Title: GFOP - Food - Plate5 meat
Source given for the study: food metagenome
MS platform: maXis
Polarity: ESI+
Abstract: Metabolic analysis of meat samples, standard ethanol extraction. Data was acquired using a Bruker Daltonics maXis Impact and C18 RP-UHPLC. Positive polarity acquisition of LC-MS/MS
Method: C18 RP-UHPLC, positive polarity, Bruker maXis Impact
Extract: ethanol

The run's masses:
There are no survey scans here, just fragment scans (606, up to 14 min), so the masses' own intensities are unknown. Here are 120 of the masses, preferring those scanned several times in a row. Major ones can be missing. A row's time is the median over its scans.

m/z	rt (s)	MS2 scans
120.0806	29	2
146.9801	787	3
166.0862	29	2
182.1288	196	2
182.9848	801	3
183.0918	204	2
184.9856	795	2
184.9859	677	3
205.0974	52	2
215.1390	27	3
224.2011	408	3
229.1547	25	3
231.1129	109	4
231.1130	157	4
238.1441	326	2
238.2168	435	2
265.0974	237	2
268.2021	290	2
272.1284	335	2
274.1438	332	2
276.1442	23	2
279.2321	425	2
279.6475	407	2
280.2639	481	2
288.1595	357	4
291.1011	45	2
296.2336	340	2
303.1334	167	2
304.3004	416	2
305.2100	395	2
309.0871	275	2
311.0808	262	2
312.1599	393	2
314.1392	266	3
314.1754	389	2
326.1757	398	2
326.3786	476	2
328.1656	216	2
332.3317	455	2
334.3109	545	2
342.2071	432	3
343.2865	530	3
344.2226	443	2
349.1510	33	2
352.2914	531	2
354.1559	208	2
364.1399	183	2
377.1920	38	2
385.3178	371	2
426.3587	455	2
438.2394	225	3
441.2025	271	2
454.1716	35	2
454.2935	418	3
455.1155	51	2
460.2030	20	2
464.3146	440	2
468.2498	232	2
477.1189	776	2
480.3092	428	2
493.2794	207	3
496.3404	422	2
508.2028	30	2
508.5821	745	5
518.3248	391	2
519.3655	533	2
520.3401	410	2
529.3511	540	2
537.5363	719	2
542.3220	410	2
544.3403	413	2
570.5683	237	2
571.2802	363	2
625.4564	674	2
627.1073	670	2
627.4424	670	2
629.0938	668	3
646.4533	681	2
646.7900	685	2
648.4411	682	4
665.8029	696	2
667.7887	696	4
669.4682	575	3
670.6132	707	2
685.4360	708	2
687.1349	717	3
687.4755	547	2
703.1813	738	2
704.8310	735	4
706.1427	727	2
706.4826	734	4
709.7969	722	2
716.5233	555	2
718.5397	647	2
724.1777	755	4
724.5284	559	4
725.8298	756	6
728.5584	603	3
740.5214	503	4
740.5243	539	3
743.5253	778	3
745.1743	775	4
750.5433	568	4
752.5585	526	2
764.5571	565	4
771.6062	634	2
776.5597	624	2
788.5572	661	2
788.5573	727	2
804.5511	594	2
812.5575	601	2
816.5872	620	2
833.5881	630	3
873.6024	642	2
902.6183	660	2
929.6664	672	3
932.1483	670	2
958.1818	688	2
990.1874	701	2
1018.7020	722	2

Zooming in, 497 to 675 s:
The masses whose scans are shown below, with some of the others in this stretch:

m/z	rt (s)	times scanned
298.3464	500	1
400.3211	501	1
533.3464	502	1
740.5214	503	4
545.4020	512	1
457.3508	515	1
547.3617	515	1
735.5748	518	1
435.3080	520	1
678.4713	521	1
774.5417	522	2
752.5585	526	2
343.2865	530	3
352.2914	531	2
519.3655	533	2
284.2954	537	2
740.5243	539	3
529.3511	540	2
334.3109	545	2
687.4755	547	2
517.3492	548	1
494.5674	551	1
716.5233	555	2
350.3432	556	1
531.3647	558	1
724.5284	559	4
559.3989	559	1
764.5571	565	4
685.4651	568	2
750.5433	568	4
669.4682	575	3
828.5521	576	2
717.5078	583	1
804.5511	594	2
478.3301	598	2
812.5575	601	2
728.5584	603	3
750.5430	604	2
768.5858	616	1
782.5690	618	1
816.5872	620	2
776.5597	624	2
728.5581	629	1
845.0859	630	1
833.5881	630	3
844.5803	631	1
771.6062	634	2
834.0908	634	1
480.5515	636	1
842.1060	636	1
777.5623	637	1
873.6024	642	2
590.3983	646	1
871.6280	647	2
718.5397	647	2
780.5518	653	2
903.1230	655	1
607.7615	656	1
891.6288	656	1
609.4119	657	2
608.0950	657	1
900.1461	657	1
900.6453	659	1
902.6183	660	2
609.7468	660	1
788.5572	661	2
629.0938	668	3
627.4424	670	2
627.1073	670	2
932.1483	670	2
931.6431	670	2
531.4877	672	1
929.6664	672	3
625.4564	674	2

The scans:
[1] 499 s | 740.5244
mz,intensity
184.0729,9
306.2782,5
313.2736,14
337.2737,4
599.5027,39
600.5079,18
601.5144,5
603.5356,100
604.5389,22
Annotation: Losses from the precursor: C2H8NO4P to 599.5027. Best ion formula, uncertain: C41H75NO8P+. Likely class: Glycerophospholipids.

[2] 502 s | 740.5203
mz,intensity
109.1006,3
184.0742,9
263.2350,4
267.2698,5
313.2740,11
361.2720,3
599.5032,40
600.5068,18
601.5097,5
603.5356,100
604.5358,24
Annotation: Best ion formula, uncertain: C41H75NO8P+. Likely class: Glycerophospholipids.

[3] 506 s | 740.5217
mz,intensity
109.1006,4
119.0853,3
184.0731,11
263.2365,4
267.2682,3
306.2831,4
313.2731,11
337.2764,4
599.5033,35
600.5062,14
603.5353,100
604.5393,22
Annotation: Losses from the precursor: C2H8NO4P to 599.5033. Best ion formula, uncertain: C41H75NO8P+. Likely class: Glycerophospholipids.

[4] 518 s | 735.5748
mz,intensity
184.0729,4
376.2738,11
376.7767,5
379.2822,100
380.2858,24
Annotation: The ion is C42H80NaO8+. Likely class: Glycerolipids.

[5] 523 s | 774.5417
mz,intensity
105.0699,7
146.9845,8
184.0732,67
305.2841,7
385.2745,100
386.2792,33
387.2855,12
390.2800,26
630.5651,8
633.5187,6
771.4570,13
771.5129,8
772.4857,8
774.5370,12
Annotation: The ion is C45H77NO7P+. Likely class: Glycerophospholipids.

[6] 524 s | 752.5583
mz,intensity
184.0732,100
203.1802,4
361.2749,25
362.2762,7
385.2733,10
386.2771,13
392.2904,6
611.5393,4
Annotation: The ion is C43H79NO7P+. Likely class: Glycerophospholipids. A better scan would help confirm this.

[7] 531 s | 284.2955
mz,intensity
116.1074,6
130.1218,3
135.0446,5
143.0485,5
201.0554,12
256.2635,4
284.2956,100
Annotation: Losses from the precursor: C2H4 to 256.2635. Best ion formula, uncertain: C18H38NO+.

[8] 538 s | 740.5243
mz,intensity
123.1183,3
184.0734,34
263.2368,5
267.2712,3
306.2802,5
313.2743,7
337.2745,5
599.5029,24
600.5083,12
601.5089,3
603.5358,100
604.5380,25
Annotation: Losses from the precursor: C2H8NO4P to 599.5029. Best ion formula, uncertain: C41H75NO8P+. Likely class: Glycerophospholipids.

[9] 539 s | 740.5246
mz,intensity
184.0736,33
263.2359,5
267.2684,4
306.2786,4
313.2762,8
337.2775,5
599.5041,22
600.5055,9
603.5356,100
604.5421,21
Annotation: Losses from the precursor: C2H8NO4P to 599.5041. Best ion formula, uncertain: C41H75NO8P+. Likely class: Glycerophospholipids.

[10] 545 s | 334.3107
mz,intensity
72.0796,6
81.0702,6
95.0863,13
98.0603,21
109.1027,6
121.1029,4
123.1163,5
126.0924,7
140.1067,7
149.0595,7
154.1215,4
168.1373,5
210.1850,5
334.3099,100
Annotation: The ion is C22H40NO+. Likely class: Pyrrolidines.

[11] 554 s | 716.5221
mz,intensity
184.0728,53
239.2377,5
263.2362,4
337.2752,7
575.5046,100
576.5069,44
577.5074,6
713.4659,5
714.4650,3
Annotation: The ion is C39H75NO8P+. Likely class: Glycerophospholipids.

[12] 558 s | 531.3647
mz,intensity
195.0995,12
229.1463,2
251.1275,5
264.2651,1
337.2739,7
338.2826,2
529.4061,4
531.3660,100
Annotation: Best ion formula, uncertain: C30H52NaO6+.

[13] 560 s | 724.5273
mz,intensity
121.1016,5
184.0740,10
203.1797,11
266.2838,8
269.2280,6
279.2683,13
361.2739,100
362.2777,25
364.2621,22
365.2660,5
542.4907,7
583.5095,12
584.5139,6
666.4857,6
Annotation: The ion is C41H75NO7P+. Likely class: Glycerophospholipids.

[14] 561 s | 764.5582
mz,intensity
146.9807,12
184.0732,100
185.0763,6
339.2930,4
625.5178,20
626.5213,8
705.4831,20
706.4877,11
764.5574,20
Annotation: Losses from the precursor: C3H9N to 705.4831. Best ion formula, uncertain: C42H80NNaO7P+.

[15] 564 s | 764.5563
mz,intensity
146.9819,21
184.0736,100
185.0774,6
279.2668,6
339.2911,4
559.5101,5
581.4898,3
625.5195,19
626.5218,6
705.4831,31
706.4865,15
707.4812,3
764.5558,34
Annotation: Losses from the precursor: C3H9N to 705.4831. Best ion formula, uncertain: C42H80NNaO7P+.

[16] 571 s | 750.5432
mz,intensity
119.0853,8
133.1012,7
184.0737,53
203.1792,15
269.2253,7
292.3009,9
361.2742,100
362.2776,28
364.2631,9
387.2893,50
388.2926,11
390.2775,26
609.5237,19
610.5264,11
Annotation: The ion is C43H77NO7P+. Likely class: Glycerophospholipids.

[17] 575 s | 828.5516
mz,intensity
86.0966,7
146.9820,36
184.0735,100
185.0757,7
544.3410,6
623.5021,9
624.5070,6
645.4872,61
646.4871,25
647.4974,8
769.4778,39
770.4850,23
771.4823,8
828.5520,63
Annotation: Losses from the precursor: C3H9N to 769.4778. Best ion formula, uncertain: C46H80NNaO8P+. Likely class: Glycerophospholipids.

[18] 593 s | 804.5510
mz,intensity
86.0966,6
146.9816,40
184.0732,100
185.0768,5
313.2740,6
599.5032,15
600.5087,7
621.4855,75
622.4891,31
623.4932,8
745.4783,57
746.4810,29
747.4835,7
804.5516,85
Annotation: The ion is C44H80NNaO8P+. Likely class: Glycerophospholipids.

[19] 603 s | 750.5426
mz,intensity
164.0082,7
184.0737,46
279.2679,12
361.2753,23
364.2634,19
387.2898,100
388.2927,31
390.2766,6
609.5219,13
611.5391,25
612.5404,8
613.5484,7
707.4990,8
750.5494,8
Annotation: The ion is C43H77NO7P+. Likely class: Glycerophospholipids.

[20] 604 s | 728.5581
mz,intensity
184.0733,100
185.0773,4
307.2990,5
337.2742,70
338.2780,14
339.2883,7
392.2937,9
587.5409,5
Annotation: The ion is C41H79NO7P+. Likely class: Glycerophospholipids.

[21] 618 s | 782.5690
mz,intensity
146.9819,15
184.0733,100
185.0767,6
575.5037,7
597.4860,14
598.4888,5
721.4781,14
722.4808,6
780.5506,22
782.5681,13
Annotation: Best ion formula, uncertain: C44H81NO8P+. Likely class: Glycerophospholipids.

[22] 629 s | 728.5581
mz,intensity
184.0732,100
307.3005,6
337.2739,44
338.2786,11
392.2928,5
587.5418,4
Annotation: The ion is C41H79NO7P+. Likely class: Glycerophospholipids.

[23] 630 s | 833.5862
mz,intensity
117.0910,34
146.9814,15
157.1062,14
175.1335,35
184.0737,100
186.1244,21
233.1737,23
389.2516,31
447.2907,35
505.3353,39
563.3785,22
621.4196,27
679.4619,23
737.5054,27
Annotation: By mass alone: 117.0910 C6H13O2+.

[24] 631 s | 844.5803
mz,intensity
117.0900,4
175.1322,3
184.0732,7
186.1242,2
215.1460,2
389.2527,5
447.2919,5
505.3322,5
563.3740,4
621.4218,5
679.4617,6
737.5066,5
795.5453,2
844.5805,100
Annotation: No annotation.

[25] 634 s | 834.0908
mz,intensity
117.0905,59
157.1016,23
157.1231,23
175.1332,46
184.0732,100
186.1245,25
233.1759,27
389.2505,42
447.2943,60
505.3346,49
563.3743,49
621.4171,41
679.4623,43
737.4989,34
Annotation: By mass alone: 157.1016 C12H13+.

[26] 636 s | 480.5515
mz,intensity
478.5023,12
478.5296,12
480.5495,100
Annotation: Best ion formula, uncertain: C33H70N+.

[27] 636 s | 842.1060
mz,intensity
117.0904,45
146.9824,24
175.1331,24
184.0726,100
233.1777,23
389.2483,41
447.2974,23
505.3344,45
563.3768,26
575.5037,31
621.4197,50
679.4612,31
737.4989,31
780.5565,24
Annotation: No confident match or formula.

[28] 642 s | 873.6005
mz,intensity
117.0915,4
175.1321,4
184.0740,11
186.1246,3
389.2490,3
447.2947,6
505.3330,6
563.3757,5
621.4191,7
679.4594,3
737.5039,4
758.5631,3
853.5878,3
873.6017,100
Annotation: By mass alone: 117.0915 C6H13O2+.

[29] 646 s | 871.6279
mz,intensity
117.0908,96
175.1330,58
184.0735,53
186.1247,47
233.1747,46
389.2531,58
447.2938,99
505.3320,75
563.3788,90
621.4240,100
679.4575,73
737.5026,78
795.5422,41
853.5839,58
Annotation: By mass alone: 117.0908 C6H13O2+.

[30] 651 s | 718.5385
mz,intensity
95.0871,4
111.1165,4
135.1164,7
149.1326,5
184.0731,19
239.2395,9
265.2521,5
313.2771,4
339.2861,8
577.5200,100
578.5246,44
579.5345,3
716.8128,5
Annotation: The ion is C39H77NO8P+. Likely class: Glycerophospholipids.

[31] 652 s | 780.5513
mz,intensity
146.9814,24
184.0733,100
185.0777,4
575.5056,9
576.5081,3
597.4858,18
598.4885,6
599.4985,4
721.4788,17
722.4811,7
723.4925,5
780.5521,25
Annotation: Best ion formula, uncertain: C42H80NNaO8P+. Likely class: Glycerophospholipids.

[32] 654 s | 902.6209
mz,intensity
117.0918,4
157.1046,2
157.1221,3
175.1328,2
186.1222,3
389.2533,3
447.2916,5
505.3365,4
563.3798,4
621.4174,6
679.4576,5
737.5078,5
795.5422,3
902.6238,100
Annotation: By mass alone: 157.1221 C9H17O2+.

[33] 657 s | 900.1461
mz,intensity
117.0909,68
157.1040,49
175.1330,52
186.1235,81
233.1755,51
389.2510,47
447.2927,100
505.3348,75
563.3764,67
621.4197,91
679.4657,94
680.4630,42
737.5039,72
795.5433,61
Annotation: By mass alone: 117.0909 C6H13O2+.

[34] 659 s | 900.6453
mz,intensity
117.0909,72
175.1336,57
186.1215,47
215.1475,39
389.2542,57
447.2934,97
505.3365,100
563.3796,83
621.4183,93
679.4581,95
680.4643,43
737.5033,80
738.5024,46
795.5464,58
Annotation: By mass alone: 117.0909 C6H13O2+.

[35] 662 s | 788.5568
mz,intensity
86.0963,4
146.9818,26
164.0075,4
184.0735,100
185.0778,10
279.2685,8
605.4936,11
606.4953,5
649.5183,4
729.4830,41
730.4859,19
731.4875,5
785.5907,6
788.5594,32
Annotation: Losses from the precursor: C3H9N to 729.4830. Best ion formula, uncertain: C44H80NNaO7P+. Likely class: Glycerophospholipids.

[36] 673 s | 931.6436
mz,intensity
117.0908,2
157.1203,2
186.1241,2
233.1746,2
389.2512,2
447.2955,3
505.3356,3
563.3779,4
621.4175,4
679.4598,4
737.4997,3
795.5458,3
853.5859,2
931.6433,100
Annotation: By mass alone: 117.0908 C6H13O2+.

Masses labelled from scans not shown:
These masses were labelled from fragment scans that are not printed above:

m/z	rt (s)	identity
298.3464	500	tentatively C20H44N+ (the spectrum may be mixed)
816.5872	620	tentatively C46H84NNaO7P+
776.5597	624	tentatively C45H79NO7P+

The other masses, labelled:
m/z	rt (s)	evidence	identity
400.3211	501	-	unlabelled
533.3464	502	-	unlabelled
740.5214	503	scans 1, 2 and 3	tentatively C41H75NO8P+
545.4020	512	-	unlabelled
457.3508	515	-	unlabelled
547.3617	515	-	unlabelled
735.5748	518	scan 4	C42H80NaO8+
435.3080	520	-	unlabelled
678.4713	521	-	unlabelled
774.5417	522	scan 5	C45H77NO7P+
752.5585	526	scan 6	probably C43H79NO7P+
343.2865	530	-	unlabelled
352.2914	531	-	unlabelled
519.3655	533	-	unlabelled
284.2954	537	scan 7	tentatively C18H38NO+
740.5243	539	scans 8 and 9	tentatively C41H75NO8P+
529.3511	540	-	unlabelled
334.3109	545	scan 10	C22H40NO+
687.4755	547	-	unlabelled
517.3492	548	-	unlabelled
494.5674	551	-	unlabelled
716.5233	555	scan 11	C39H75NO8P+
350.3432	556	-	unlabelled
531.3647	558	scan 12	tentatively C30H52NaO6+
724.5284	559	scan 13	C41H75NO7P+
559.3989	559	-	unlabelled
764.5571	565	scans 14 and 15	tentatively C42H80NNaO7P+
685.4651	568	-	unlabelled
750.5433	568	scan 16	C43H77NO7P+
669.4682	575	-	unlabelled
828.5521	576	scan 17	tentatively C46H80NNaO8P+
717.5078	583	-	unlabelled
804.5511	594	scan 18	C44H80NNaO8P+
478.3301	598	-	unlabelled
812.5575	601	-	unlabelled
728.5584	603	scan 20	C41H79NO7P+
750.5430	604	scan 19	C43H77NO7P+
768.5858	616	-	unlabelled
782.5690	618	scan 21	tentatively C44H81NO8P+
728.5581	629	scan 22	C41H79NO7P+
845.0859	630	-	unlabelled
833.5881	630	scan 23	unlabelled
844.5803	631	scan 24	unlabelled
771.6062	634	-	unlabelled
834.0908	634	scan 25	unlabelled
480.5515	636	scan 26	tentatively C33H70N+
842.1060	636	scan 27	unlabelled
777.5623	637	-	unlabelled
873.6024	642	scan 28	unlabelled
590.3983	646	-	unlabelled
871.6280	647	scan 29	unlabelled
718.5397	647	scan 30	C39H77NO8P+
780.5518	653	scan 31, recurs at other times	tentatively C42H80NNaO8P+ (perhaps background, or a peak's tail)
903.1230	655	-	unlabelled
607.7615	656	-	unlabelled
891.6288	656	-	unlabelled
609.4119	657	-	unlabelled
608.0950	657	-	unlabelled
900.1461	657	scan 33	unlabelled
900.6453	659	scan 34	unlabelled
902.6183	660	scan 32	unlabelled
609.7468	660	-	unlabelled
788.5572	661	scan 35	tentatively C44H80NNaO7P+
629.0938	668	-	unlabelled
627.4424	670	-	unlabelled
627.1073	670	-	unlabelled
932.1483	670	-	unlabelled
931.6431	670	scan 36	unlabelled
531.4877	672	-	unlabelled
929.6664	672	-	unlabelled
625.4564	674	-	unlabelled